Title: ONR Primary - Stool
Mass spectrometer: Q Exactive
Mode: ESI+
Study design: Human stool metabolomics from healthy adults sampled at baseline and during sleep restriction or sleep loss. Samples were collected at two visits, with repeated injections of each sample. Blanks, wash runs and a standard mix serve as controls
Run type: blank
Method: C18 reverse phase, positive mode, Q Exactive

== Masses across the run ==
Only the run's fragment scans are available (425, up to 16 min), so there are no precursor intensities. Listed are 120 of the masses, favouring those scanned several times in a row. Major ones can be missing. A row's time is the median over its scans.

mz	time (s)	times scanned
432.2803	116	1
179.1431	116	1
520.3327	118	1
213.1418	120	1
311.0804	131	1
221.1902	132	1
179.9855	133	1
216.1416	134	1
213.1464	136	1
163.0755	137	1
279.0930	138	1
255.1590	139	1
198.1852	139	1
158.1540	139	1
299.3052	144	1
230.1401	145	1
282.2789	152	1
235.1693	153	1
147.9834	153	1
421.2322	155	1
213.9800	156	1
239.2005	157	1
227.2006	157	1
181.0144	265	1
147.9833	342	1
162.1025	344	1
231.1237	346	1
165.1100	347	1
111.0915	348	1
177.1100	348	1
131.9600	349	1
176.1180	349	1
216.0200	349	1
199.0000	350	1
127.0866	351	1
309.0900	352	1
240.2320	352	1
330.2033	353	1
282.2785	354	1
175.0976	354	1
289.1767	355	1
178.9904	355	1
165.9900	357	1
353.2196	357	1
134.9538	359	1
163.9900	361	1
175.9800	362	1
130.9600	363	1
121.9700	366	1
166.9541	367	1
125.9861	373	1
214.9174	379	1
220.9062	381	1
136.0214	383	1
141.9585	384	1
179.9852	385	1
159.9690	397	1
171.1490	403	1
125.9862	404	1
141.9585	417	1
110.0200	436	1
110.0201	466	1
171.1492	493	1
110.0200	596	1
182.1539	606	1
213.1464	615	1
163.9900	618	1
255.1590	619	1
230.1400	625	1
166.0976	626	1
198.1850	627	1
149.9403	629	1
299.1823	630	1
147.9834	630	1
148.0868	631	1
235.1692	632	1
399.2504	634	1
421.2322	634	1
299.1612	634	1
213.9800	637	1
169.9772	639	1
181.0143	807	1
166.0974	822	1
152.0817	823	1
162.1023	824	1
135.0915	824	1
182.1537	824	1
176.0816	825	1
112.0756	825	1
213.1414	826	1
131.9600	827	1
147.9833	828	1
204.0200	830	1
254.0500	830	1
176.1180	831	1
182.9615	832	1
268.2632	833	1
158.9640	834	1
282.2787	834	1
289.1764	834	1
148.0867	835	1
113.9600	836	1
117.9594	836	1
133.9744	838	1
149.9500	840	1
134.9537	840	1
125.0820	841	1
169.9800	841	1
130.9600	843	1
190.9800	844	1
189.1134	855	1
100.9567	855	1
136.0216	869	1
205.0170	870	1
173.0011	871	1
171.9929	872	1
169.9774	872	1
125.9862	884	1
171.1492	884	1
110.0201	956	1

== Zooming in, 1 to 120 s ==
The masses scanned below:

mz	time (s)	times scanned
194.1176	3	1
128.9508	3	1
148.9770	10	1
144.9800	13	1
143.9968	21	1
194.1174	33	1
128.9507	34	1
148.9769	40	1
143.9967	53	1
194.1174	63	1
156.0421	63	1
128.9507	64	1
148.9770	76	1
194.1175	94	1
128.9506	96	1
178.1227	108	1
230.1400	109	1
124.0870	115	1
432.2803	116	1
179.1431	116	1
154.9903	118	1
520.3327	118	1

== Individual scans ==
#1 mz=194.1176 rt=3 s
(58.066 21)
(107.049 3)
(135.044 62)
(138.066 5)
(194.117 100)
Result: [M]+ of C11H16NO2; a weak lead is (4-carboxyphenyl)methyl-trimethylazanium, C[N+](C)(C)Cc1ccc(C(=O)O)cc1 or something close to it.
Candidates for C11H16NO2 [M]+, with the chance of each: 0.35 (4-carboxyphenyl)methyl-trimethylazanium, C[N+](C)(C)Cc1ccc(C(=O)O)cc1; 0.06 (3-carboxyphenyl)methyl-trimethylazanium, C[N+](C)(C)Cc1cccc(C(=O)O)c1; 0.59 not listed
Peak assignments: 194.117 precursor; 135.044 C8H7O2+ (C3H9N lost); 107.049 C7H7O+ (C4H9NO lost); 58.066 C3H8N+ (C8H8O2 lost)

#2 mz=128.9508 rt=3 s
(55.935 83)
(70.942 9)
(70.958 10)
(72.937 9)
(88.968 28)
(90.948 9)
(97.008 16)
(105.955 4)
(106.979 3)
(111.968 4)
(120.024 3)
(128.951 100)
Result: Likely inorganic or metal-containing ion.

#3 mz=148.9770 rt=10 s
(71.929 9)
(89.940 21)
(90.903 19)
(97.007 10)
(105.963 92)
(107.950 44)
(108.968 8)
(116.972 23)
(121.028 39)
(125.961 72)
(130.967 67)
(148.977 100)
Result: Likely inorganic or metal-containing ion.

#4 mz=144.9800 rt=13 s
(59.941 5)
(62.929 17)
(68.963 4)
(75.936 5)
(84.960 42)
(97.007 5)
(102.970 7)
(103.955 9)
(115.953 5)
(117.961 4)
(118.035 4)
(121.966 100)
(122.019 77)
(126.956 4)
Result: Likely inorganic or metal-containing ion.

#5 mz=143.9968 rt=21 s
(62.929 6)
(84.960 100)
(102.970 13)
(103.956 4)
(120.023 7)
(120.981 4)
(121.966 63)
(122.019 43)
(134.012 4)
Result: Likely inorganic or metal-containing ion.

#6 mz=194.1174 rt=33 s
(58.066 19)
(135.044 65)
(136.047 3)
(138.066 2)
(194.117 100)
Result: [M]+ of C11H16NO2; a weak lead is (4-carboxyphenyl)methyl-trimethylazanium, C[N+](C)(C)Cc1ccc(C(=O)O)cc1 or something close to it.
Candidates for C11H16NO2 [M]+, with the chance of each: 0.35 (4-carboxyphenyl)methyl-trimethylazanium, C[N+](C)(C)Cc1ccc(C(=O)O)cc1; 0.06 (3-carboxyphenyl)methyl-trimethylazanium, C[N+](C)(C)Cc1cccc(C(=O)O)c1; 0.59 not listed
Peak assignments: 194.117 precursor; 135.044 C8H7O2+ (C3H9N lost); 58.066 C3H8N+ (C8H8O2 lost)

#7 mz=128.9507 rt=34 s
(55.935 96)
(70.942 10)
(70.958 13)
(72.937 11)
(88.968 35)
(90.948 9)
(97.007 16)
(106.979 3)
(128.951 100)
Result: Likely inorganic or metal-containing ion.

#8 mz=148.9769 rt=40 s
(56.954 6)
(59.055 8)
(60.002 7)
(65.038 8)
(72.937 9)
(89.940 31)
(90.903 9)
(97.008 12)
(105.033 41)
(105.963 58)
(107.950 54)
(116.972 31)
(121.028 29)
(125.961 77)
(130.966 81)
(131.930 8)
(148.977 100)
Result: Likely inorganic or metal-containing ion.

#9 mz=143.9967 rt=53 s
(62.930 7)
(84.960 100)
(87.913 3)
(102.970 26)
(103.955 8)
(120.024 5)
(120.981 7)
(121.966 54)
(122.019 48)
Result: Likely inorganic or metal-containing ion.

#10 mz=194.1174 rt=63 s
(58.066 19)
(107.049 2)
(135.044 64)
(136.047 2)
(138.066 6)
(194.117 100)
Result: [M]+ of C11H16NO2; a weak lead is (4-carboxyphenyl)methyl-trimethylazanium, C[N+](C)(C)Cc1ccc(C(=O)O)cc1 or something close to it.
Candidates for C11H16NO2 [M]+, with the chance of each: 0.35 (4-carboxyphenyl)methyl-trimethylazanium, C[N+](C)(C)Cc1ccc(C(=O)O)cc1; 0.06 (3-carboxyphenyl)methyl-trimethylazanium, C[N+](C)(C)Cc1cccc(C(=O)O)c1; 0.59 not listed
Peak assignments: 194.117 precursor; 135.044 C8H7O2+ (C3H9N lost); 58.066 C3H8N+ (C8H8O2 lost)

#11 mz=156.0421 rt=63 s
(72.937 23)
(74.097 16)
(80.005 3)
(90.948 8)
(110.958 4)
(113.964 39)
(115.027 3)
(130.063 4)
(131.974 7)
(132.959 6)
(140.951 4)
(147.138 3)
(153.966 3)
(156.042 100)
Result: No confident formula. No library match.

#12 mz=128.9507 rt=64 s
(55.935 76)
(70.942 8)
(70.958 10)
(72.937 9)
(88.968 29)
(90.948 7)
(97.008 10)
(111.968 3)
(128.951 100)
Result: Likely inorganic or metal-containing ion.

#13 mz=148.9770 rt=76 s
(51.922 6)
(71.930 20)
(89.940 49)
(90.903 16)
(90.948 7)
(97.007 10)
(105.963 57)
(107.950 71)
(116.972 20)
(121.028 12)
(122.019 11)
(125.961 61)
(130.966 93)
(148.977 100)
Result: Likely inorganic or metal-containing ion.

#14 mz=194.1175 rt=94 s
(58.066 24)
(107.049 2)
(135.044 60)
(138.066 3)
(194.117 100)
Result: [M]+ of C11H16NO2; a weak lead is (4-carboxyphenyl)methyl-trimethylazanium, C[N+](C)(C)Cc1ccc(C(=O)O)cc1 or something close to it.
Candidates for C11H16NO2 [M]+, with the chance of each: 0.35 (4-carboxyphenyl)methyl-trimethylazanium, C[N+](C)(C)Cc1ccc(C(=O)O)cc1; 0.06 (3-carboxyphenyl)methyl-trimethylazanium, C[N+](C)(C)Cc1cccc(C(=O)O)c1; 0.59 not listed
Peak assignments: 194.117 precursor; 135.044 C8H7O2+ (C3H9N lost); 107.049 C7H7O+ (C4H9NO lost); 58.066 C3H8N+ (C8H8O2 lost)

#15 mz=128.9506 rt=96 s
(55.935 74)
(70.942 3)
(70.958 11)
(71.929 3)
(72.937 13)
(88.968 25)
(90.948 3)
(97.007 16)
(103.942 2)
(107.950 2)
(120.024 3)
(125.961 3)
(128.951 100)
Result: Likely inorganic or metal-containing ion.

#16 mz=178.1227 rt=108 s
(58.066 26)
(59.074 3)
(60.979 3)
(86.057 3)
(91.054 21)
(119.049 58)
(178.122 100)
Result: Composition C11H16NO+; not identified further. Likely class: Benzene and substituted derivatives.
Candidates for C11H16NO [M]+, with the chance of each: 0.18 (3-formylphenyl)methyl-trimethylazanium, C[N+](C)(C)Cc1cccc(C=O)c1; 0.18 (2-formylphenyl)methyl-trimethylazanium, C[N+](C)(C)Cc1ccccc1C=O; 0.16 trimethyl(phenacyl)azanium, C[N+](C)(C)CC(=O)c1ccccc1; 0.04 (4-formylphenyl)methyl-trimethylazanium, C[N+](C)(C)Cc1ccc(C=O)cc1; 0.44 not listed
Peak assignments: 178.122 precursor; 119.049 C8H7O+ (C3H9N lost); 91.054 C7H7+ (C4H9NO lost); 58.066 C3H8N+ (C8H8O lost)

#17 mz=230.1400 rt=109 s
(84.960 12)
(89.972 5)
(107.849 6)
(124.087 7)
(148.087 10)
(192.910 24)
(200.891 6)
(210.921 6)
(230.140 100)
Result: No confident formula. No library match.

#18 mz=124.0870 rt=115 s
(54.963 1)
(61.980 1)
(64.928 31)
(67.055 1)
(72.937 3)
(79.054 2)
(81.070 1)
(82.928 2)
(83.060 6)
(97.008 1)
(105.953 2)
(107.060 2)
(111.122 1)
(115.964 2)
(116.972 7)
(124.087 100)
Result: Ion formula probably C6H10N3+.

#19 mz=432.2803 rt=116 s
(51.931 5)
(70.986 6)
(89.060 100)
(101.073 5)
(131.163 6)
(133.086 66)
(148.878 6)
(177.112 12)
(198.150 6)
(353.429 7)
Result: [M+NH4]+ of C18H38O10, probably Nonaethylene glycol, OCCOCCOCCOCCOCCOCCOCCOCCOCCO. Likely class: Organooxygen compounds.
Candidates for C18H38O10 [M+NH4]+, with the chance of each: 0.84 Nonaethylene glycol, OCCOCCOCCOCCOCCOCCOCCOCCOCCO; 0.16 not listed
Peak assignments: 177.112 C8H17O4+; 133.086 C6H13O3+; 89.060 C4H9O2+

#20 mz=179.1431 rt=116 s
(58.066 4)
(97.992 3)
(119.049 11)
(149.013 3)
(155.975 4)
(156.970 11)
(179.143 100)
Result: Ion formula probably C12H19O+. A better scan would help confirm this.

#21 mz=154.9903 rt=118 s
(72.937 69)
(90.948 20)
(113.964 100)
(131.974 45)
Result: Likely inorganic or metal-containing ion.

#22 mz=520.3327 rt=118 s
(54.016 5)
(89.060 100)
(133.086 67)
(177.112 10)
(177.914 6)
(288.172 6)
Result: undecaethylene glycol, OCCOCCOCCOCCOCCOCCOCCOCCOCCOCCOCCO; C22H46O12, [M+NH4]+. No standard was run. Likely class: Organooxygen compounds.
Candidates for C22H46O12 [M+NH4]+, with the chance of each: 0.94 undecaethylene glycol, OCCOCCOCCOCCOCCOCCOCCOCCOCCOCCOCCO; 0.06 not listed
Peak assignments: 177.112 C8H17O4+; 133.086 C6H13O3+; 89.060 C4H9O2+

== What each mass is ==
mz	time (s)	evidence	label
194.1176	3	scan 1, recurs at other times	tentatively (4-carboxyphenyl)methyl-trimethylazanium or an isomer, C11H16NO2 [M]+, usually a lab contaminant (perhaps background, or a peak's tail)
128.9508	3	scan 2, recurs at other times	probably an inorganic or metal-containing ion (perhaps background, or a peak's tail)
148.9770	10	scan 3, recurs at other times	probably an inorganic or metal-containing ion (perhaps background, or a peak's tail)
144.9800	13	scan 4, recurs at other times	probably an inorganic or metal-containing ion (perhaps background, or a peak's tail)
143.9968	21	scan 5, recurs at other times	probably an inorganic or metal-containing ion (perhaps background, or a peak's tail)
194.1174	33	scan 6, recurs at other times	tentatively (4-carboxyphenyl)methyl-trimethylazanium or an isomer, C11H16NO2 [M]+, usually a lab contaminant (perhaps background, or a peak's tail)
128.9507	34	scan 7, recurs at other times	probably an inorganic or metal-containing ion (perhaps background, or a peak's tail)
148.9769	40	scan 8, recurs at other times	probably an inorganic or metal-containing ion (perhaps background, or a peak's tail)
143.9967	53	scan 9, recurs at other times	probably an inorganic or metal-containing ion (perhaps background, or a peak's tail)
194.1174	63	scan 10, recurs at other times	tentatively (4-carboxyphenyl)methyl-trimethylazanium or an isomer, C11H16NO2 [M]+, usually a lab contaminant (perhaps background, or a peak's tail)
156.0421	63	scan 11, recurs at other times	no label (perhaps background, or a peak's tail)
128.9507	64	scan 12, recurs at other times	probably an inorganic or metal-containing ion (perhaps background, or a peak's tail)
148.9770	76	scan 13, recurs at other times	probably an inorganic or metal-containing ion (perhaps background, or a peak's tail)
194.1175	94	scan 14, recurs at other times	tentatively (4-carboxyphenyl)methyl-trimethylazanium or an isomer, C11H16NO2 [M]+, usually a lab contaminant (perhaps background, or a peak's tail)
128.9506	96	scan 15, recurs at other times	probably an inorganic or metal-containing ion (perhaps background, or a peak's tail)
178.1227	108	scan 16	C11H16NO+
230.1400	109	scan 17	no label
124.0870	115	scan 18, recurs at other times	tentatively C6H10N3+ (perhaps background, or a peak's tail)
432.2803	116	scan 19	likely Nonaethylene glycol, C18H38O10 [M+NH4]+, usually a lab contaminant
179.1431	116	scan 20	tentatively C12H19O+
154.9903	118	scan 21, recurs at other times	probably an inorganic or metal-containing ion (perhaps background, or a peak's tail)
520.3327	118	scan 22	undecaethylene glycol, C22H46O12 [M+NH4]+, usually a lab contaminant